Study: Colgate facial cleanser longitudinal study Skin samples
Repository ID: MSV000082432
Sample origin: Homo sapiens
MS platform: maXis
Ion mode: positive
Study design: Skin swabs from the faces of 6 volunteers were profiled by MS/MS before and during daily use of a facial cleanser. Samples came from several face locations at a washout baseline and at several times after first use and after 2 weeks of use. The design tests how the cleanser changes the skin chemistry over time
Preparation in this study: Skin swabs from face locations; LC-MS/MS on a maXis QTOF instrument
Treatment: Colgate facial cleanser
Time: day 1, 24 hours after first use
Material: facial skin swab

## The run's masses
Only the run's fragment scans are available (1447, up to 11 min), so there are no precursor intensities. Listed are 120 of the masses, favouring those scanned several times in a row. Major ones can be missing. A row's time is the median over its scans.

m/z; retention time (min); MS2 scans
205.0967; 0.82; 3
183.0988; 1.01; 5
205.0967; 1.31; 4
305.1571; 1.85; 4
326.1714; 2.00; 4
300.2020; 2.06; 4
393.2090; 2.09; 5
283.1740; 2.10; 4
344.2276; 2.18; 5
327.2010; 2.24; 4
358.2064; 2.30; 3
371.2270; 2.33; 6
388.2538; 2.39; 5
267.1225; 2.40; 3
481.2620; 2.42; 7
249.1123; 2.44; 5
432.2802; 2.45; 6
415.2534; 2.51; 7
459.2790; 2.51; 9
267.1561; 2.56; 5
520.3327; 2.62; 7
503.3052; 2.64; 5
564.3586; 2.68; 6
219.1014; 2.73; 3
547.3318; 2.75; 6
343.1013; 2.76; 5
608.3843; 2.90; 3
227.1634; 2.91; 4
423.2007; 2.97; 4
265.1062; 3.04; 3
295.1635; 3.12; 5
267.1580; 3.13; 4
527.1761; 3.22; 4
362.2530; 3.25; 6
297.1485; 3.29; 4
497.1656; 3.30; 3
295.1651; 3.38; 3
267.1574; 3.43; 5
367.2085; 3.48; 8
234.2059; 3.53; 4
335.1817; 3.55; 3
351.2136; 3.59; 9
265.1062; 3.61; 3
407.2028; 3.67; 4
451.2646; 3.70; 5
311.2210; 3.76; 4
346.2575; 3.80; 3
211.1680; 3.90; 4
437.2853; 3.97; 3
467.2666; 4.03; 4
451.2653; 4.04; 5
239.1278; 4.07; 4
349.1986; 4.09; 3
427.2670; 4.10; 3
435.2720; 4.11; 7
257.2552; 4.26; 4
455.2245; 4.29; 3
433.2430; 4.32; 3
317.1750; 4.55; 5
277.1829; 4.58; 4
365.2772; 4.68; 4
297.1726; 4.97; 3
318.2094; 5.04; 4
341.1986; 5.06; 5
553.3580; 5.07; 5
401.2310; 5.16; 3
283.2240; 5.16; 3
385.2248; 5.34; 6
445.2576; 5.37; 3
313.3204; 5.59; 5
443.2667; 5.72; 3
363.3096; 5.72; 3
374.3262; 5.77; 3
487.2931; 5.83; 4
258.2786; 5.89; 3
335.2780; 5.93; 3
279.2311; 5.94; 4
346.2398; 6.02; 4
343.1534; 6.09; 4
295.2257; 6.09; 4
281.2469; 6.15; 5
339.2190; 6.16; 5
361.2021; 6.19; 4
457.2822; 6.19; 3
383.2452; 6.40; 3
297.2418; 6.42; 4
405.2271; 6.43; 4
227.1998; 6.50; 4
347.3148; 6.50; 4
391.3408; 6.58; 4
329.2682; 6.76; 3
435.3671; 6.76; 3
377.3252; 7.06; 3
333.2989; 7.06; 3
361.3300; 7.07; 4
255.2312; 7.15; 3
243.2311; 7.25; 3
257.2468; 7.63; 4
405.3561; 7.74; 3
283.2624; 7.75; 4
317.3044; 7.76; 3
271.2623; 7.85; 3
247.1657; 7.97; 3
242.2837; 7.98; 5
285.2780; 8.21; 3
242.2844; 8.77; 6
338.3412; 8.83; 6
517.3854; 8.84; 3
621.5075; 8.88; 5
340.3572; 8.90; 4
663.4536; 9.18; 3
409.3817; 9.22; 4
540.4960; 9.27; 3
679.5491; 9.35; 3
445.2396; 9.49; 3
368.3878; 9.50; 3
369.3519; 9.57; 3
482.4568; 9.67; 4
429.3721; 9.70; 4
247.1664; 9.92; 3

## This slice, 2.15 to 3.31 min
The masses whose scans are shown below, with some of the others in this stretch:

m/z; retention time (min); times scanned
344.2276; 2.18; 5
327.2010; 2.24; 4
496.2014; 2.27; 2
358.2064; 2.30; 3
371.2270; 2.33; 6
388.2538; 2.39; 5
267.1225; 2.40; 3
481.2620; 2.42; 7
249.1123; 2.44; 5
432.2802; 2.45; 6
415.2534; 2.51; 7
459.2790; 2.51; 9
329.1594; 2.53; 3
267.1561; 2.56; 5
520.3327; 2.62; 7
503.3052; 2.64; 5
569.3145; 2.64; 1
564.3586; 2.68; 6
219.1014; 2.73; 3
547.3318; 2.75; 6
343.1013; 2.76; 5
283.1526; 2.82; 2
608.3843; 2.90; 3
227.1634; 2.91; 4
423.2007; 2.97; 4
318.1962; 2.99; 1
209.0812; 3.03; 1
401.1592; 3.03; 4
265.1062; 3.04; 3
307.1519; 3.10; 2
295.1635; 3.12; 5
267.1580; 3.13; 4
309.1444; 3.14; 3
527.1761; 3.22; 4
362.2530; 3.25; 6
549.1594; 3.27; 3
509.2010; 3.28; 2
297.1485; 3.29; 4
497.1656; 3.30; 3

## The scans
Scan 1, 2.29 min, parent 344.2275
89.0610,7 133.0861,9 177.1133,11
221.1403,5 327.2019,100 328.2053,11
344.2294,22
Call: heptaethylene glycol, OCCOCCOCCOCCOCCOCCOCCO; C14H30O8, [M+NH4]+. No standard was run. (p = 0.96).
Chance of each structure for C14H30O8 [M+NH4]+: heptaethylene glycol, OCCOCCOCCOCCOCCOCCOCCO 0.96; not listed 0.04
Assigned peaks: 344.2294 C14H34NO8+ (precursor); 327.2019 C14H31O8+ loss of NH3; 177.1133 C8H17O4+ (*CCOCCOCCOCCO); 133.0861 C6H13O3+ (*CCOCCOCCO)

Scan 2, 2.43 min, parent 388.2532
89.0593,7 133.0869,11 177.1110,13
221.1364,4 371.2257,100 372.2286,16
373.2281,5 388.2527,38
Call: Octaethylene glycol, OCCOCCOCCOCCOCCOCCOCCOCCO; C16H34O9, [M+NH4]+. No standard was run. (p = 0.90). Likely class: Organooxygen compounds.
Chance of each structure for C16H34O9 [M+NH4]+: Octaethylene glycol, OCCOCCOCCOCCOCCOCCOCCOCCO 0.90; not listed 0.10
Assigned peaks: 388.2527 C16H38NO9+ (precursor); 371.2257 C16H35O9+ loss of NH3; 177.1110 C8H17O4+ (*CCOCCOCCOCCO); 133.0869 C6H13O3+ (*CCOCCOCCO); 89.0593 C4H9O2+ (*CCOCCO)

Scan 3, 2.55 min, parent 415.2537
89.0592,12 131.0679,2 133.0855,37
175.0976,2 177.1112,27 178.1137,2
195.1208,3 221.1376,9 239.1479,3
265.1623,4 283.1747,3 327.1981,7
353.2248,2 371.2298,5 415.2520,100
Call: Level 2: Nonaethylene glycol | C18H38O10 | [M+H]+ | OCCOCCOCCOCCOCCOCCOCCOCCOCCO.
Assigned peaks: 415.2520 C18H39O10+ (precursor); 371.2298 C16H35O9+ loss of C2H4O; 283.1747 C12H27O7+ (*OCCOCCOCCOCCOCCOCCO); 265.1623 C12H25O6+ (*CCOCCOCCOCCOCCOCCO); 239.1479 C10H23O6+ (*OCCOCCOCCOCCOCCO); 221.1376 C10H21O5+ (*CCOCCOCCOCCOCCO); 195.1208 C8H19O5+ (*OCCOCCOCCOCCO); 177.1112 C8H17O4+ (*CCOCCOCCOCCO); 175.0976 C8H15O4+; 133.0855 C6H13O3+ (*CCOCCOCCO); 89.0592 C4H9O2+ (*CCOCCO)

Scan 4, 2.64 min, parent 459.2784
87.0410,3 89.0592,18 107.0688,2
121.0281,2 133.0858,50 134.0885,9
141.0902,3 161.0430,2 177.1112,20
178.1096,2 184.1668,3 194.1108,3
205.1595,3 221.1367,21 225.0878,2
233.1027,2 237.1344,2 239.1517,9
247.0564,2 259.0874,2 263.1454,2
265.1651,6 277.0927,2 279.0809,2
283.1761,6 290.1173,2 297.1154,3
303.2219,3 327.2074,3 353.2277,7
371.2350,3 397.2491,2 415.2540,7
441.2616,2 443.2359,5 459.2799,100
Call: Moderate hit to decaethylene glycol, OCCOCCOCCOCCOCCOCCOCCOCCOCCOCCO; C20H42O11 as [M+H]+. The formula is firmer than the structure.
Assigned peaks: 459.2799 C20H43O11+ (precursor); 415.2540 C18H39O10+ loss of C2H4O; 283.1761 C12H27O7+; 265.1651 C12H25O6+; 221.1367 C10H21O5+; 177.1112 C8H17O4+; 133.0858 C6H13O3+; 107.0688 C4H11O3+; 89.0592 C4H9O2+

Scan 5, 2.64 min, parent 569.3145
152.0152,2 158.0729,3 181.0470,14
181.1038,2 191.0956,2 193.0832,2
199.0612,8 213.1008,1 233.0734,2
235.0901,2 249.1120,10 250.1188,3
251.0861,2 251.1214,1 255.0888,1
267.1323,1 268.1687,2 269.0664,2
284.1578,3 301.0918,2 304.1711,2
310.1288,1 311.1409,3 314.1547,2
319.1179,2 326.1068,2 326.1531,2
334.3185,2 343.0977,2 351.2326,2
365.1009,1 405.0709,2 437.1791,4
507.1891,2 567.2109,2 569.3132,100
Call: [M+Na]+ of C24H50O13; best candidate, uncertain: dodecaethylene glycol, OCCOCCOCCOCCOCCOCCOCCOCCOCCOCCOCCOCCO. This ion alone may not settle the call. (p = 0.51).
Assigned peaks: 569.3132 C24H50NaO13+ (precursor); 301.0918 C13H17O8+; 269.0664 C12H13O7+; 249.1120 C14H17O4+; 199.0612 C9H11O5+

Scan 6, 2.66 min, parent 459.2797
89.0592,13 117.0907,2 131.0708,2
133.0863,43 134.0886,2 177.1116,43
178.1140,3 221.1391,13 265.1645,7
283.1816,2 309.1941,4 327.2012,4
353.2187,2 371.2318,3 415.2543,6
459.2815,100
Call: Putatively decaethylene glycol (C20H42O11, [M+H]+): OCCOCCOCCOCCOCCOCCOCCOCCOCCOCCO. Belongs to Organic oxygen compounds > Organooxygen compounds.
Assigned peaks: 459.2815 C20H43O11+ (precursor); 415.2543 C18H39O10+ loss of C2H4O; 353.2187 C16H33O8+ (*CCOCCOCCOCCOCCOCCOCCOCCO); 327.2012 C14H31O8+ (*OCCOCCOCCOCCOCCOCCOCCO); 265.1645 C12H25O6+ (*CCOCCOCCOCCOCCOCCO); 221.1391 C10H21O5+ (*CCOCCOCCOCCOCCO); 177.1116 C8H17O4+ (*CCOCCOCCOCCO); 133.0863 C6H13O3+ (*CCOCCOCCO); 131.0708 C6H11O3+; 117.0907 C6H13O2+; 89.0592 C4H9O2+ (*CCOCCO)

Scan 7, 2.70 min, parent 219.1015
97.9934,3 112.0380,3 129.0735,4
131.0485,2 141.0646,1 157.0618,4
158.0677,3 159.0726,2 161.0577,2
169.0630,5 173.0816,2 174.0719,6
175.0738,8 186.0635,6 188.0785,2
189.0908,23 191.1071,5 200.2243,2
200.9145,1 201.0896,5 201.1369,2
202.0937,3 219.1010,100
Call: Composition C13H15O3+; not identified further. (p = 0.98).
Chance of each structure for C13H16O4 [M+H-H2O]+: CC(=O)c1ccc2c(c1)C(O)C(C(C)(C)O)O2 0.29; not listed 0.71
Assigned peaks: 219.1010 C13H15O3+ (precursor); 201.0896 C13H13O2+ loss of H2O; 191.1071 C12H15O2+ loss of CO; 189.0908 C12H13O2+ loss of CH2O; 175.0738 C11H11O2+ loss of C2H4O; 131.0485 C9H7O+ loss of C4H8O2

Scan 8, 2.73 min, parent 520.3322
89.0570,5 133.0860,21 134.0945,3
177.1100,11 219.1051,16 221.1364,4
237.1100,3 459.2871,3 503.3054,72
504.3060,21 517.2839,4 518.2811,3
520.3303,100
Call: Composition C22H50NO12+; not identified further. (p = 1.00). Likely class: Organooxygen compounds.
Assigned peaks: 520.3303 C22H50NO12+ (precursor); 503.3054 C22H47O12+ loss of NH3; 237.1100 C13H17O4+; 221.1364 C10H21O5+; 133.0860 C6H13O3+

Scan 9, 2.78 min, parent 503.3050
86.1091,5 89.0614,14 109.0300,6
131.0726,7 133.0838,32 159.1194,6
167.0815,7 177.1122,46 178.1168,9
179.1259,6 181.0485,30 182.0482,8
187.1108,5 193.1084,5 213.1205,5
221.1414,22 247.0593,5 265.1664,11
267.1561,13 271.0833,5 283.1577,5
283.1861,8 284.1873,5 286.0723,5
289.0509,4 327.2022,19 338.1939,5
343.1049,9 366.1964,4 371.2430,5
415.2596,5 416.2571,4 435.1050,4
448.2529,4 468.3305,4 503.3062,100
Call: Likely undecaethylene glycol, OCCOCCOCCOCCOCCOCCOCCOCCOCCOCCOCCO (C22H46O12, [M+H]+).

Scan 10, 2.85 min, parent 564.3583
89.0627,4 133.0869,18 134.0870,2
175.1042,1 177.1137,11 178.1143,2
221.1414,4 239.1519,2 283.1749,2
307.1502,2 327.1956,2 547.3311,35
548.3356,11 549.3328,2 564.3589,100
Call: This mass peaks at the same time as that of scan 5, and together they fit one molecule, C24H50O13, as [M+Na]+ there and [M+NH4]+ here. The ion is then C24H54NO13+.
Assigned peaks: 564.3589 C24H54NO13+ (precursor); 547.3311 C24H51O13+ loss of NH3; 283.1749 C12H27O7+; 133.0869 C6H13O3+

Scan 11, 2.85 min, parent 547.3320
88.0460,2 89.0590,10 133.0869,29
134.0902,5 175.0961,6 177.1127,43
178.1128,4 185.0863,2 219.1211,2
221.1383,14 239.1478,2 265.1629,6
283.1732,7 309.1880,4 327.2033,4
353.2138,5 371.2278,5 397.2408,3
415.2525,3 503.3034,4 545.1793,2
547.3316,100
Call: Composition C24H51O13+; not identified further. (p = 0.99).
Assigned peaks: 547.3316 C24H51O13+ (precursor); 503.3034 C22H47O12+ loss of C2H4O; 415.2525 C18H39O10+; 397.2408 C18H37O9+; 371.2278 C16H35O9+; 353.2138 C16H33O8+; 327.2033 C14H31O8+; 309.1880 C14H29O7+; 283.1732 C12H27O7+; 265.1629 C12H25O6+; 239.1478 C10H23O6+; 221.1383 C10H21O5+; 219.1211 C10H19O5+; 177.1127 C8H17O4+; 175.0961 C8H15O4+; 133.0869 C6H13O3+; 89.0590 C4H9O2+

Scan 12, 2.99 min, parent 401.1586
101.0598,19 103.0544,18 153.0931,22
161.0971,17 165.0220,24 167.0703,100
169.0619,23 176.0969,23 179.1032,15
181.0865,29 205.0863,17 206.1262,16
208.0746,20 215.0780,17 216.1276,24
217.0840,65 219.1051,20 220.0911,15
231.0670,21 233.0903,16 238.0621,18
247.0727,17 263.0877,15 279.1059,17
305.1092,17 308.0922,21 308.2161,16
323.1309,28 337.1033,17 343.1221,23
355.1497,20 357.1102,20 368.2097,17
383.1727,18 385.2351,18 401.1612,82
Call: Composition C22H25O7+; not identified further. A better scan would help confirm this. Much of the strong signal is not assigned to this ion.

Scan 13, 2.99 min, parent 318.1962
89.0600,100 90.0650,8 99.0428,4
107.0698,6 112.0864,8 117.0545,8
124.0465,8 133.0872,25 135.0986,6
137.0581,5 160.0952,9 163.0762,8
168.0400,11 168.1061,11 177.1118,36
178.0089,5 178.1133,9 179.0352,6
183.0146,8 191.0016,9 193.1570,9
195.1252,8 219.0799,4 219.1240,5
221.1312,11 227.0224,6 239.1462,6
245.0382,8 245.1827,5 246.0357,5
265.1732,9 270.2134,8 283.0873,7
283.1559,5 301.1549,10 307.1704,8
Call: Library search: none. No confident formula. Fragments with one fitting formula: 117.0545 C5H9O3+, 107.0698 C4H11O3+, 89.0600 C4H9O2+.

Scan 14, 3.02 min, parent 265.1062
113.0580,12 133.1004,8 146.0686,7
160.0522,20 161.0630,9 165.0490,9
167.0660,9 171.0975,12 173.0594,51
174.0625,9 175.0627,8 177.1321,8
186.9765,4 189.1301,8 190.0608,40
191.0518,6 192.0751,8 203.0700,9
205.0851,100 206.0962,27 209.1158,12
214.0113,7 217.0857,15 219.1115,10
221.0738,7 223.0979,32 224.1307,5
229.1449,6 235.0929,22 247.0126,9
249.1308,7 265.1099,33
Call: Composition C14H17O5+; not identified further. (p = 0.90).
Chance of each structure for C14H16O5 [M+H]+: COC(=O)C1=C(O)CCc2c1ccc(OC)c2OC 0.10; 2-(4,5,7-trimethoxy-1H-inden-1-yl)acetic acid, COc1cc(OC)c2c(c1OC)C=CC2CC(=O)O 0.04; not listed 0.86
Assigned peaks: 223.0979 C12H15O4+ loss of C2H2O; 217.0857 C13H13O3+ loss of CH4O2; 209.1158 C12H17O3+ loss of C2O2; 205.0851 C12H13O3+ loss of C2H4O2; 203.0700 C12H11O3+ loss of C2H6O2; 173.0594 C11H9O2+ loss of C3H8O3; 133.1004 C10H13+

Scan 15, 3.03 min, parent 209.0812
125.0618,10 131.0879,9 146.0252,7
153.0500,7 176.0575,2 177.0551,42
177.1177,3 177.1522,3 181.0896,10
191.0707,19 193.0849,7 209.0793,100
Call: Likely formula C11H12O4 ([M+H]+, ion C11H13O4+). (p = 0.95).
Chance of each structure for C11H12O4 [M+H]+: Sinapaldehyde, COc1cc(C=CC=O)cc(OC)c1O 0.34; Methyl ferulate, COC(=O)C=Cc1ccc(O)c(OC)c1 0.05; not listed 0.61
Assigned peaks: 209.0793 C11H13O4+ (precursor); 191.0707 C11H11O3+ loss of H2O; 177.0551 C10H9O3+ loss of CH4O

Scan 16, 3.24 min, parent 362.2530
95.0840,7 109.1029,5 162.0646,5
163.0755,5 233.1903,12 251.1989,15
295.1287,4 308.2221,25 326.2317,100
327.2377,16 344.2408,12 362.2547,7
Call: Likely formula C18H35NO6 ([M+H]+, ion C18H36NO6+). (p = 0.96). Likely class: Carboxylic acids and derivatives.
Chance of each structure for C18H35NO6 [M+H]+: O=C(O)CNC(=O)CCCCCCCC(O)C(O)CCCCCCO (in silico) 0.17; not listed 0.83
Assigned peaks: 362.2547 C18H36NO6+ (precursor); 344.2408 C18H34NO5+ loss of H2O; 326.2317 C18H32NO4+ loss of 2 H2O; 308.2221 C18H30NO3+ loss of 3 H2O; 251.1989 C16H27O2+; 233.1903 C16H25O+; 163.0755 C10H11O2+

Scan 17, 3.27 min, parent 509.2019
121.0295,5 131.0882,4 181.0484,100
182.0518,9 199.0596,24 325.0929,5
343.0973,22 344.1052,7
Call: Likely formula C25H32O11 ([M+H]+, ion C25H33O11+). (p = 0.93). Likely class: Tannins.
Assigned peaks: 325.0929 C15H17O8+; 199.0596 C9H11O5+; 181.0484 C9H9O4+; 121.0295 C7H5O2+

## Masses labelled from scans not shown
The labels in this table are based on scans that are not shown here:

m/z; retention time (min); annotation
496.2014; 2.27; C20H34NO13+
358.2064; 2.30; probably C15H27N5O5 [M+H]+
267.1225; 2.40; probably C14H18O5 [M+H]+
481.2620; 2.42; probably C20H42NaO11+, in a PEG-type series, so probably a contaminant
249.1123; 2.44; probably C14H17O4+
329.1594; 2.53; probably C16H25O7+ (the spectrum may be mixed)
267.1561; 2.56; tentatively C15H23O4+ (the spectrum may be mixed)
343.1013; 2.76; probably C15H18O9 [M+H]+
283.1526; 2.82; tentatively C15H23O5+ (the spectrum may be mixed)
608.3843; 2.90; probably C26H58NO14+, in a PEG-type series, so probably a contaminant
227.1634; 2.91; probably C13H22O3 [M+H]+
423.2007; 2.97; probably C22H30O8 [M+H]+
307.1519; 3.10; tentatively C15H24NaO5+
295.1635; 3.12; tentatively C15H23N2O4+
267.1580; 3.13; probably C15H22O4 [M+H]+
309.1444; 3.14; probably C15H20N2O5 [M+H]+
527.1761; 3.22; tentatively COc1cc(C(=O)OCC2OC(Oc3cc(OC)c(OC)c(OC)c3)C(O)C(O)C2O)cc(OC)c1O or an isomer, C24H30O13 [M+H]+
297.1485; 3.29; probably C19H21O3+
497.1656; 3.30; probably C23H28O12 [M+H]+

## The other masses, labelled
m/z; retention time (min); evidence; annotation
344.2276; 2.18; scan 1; heptaethylene glycol, C14H30O8 [M+NH4]+, usually a lab contaminant
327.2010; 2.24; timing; probably [M+H]+ of the molecule that gives 344.2276 (heptaethylene glycol), usually a lab contaminant
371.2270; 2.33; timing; probably [M+H]+ of the molecule that gives 388.2538 (Octaethylene glycol), usually a lab contaminant
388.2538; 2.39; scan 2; Octaethylene glycol, C16H34O9 [M+NH4]+, usually a lab contaminant
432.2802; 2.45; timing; probably [M+NH4]+ of the molecule that gives 415.2534 (putatively Nonaethylene glycol), usually a lab contaminant
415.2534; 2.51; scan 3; putatively Nonaethylene glycol, C18H38O10 [M+H]+, usually a lab contaminant
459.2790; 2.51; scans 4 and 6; putatively decaethylene glycol, C20H42O11 [M+H]+, usually a lab contaminant
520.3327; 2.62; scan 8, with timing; probably [M+NH4]+ of the molecule that gives 503.3052 (likely undecaethylene glycol), usually a lab contaminant
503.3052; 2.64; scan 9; likely undecaethylene glycol, C22H46O12 [M+H]+, usually a lab contaminant
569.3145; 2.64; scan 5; tentatively dodecaethylene glycol, C24H50O13 [M+Na]+, usually a lab contaminant
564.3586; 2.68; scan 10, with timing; probably [M+NH4]+ of the molecule that gives 569.3145 (tentatively dodecaethylene glycol), usually a lab contaminant
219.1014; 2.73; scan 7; C13H15O3+
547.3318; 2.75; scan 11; C24H51O13+, in a PEG-type series, so probably a contaminant
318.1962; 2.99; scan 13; no label
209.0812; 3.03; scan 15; probably C11H12O4 [M+H]+
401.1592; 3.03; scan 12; probably C22H25O7+ (the spectrum may be mixed)
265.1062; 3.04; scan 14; C14H17O5+
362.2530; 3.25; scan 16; probably C18H35NO6 [M+H]+
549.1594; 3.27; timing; probably [M+Na]+ of the molecule that gives 527.1761 (C24H30O13)
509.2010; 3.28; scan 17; probably C25H32O11 [M+H]+

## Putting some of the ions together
- At 2.18 min, 2 masses probably come from one molecule, heptaethylene glycol (C14H30O8), usually a lab contaminant: 344.2276 [M+NH4]+ and 327.2010 [M+H]+.
- At 2.39 min, 2 masses probably come from one molecule, Octaethylene glycol (C16H34O9), usually a lab contaminant: 388.2538 [M+NH4]+ and 371.2270 [M+H]+.
- At 2.51 min, 2 masses probably come from one molecule, putatively Nonaethylene glycol (C18H38O10), usually a lab contaminant: 415.2534 [M+H]+ and 432.2802 [M+NH4]+.
- At 2.64 min, 2 masses probably come from one molecule, likely undecaethylene glycol (C22H46O12), usually a lab contaminant: 503.3052 [M+H]+ and 520.3327 [M+NH4]+.
- At 2.64 min, 2 masses probably come from one molecule, tentatively dodecaethylene glycol (C24H50O13), usually a lab contaminant: 569.3145 [M+Na]+ and 564.3586 [M+NH4]+.
- At 3.22 min, 2 masses probably come from one molecule, tentatively COc1cc(C(=O)OCC2OC(Oc3cc(OC)c(OC)c(OC)c3)C(O)C(O)C2O)cc(OC)c1O or an isomer (C24H30O13): 527.1761 [M+H]+ and 549.1594 [M+Na]+.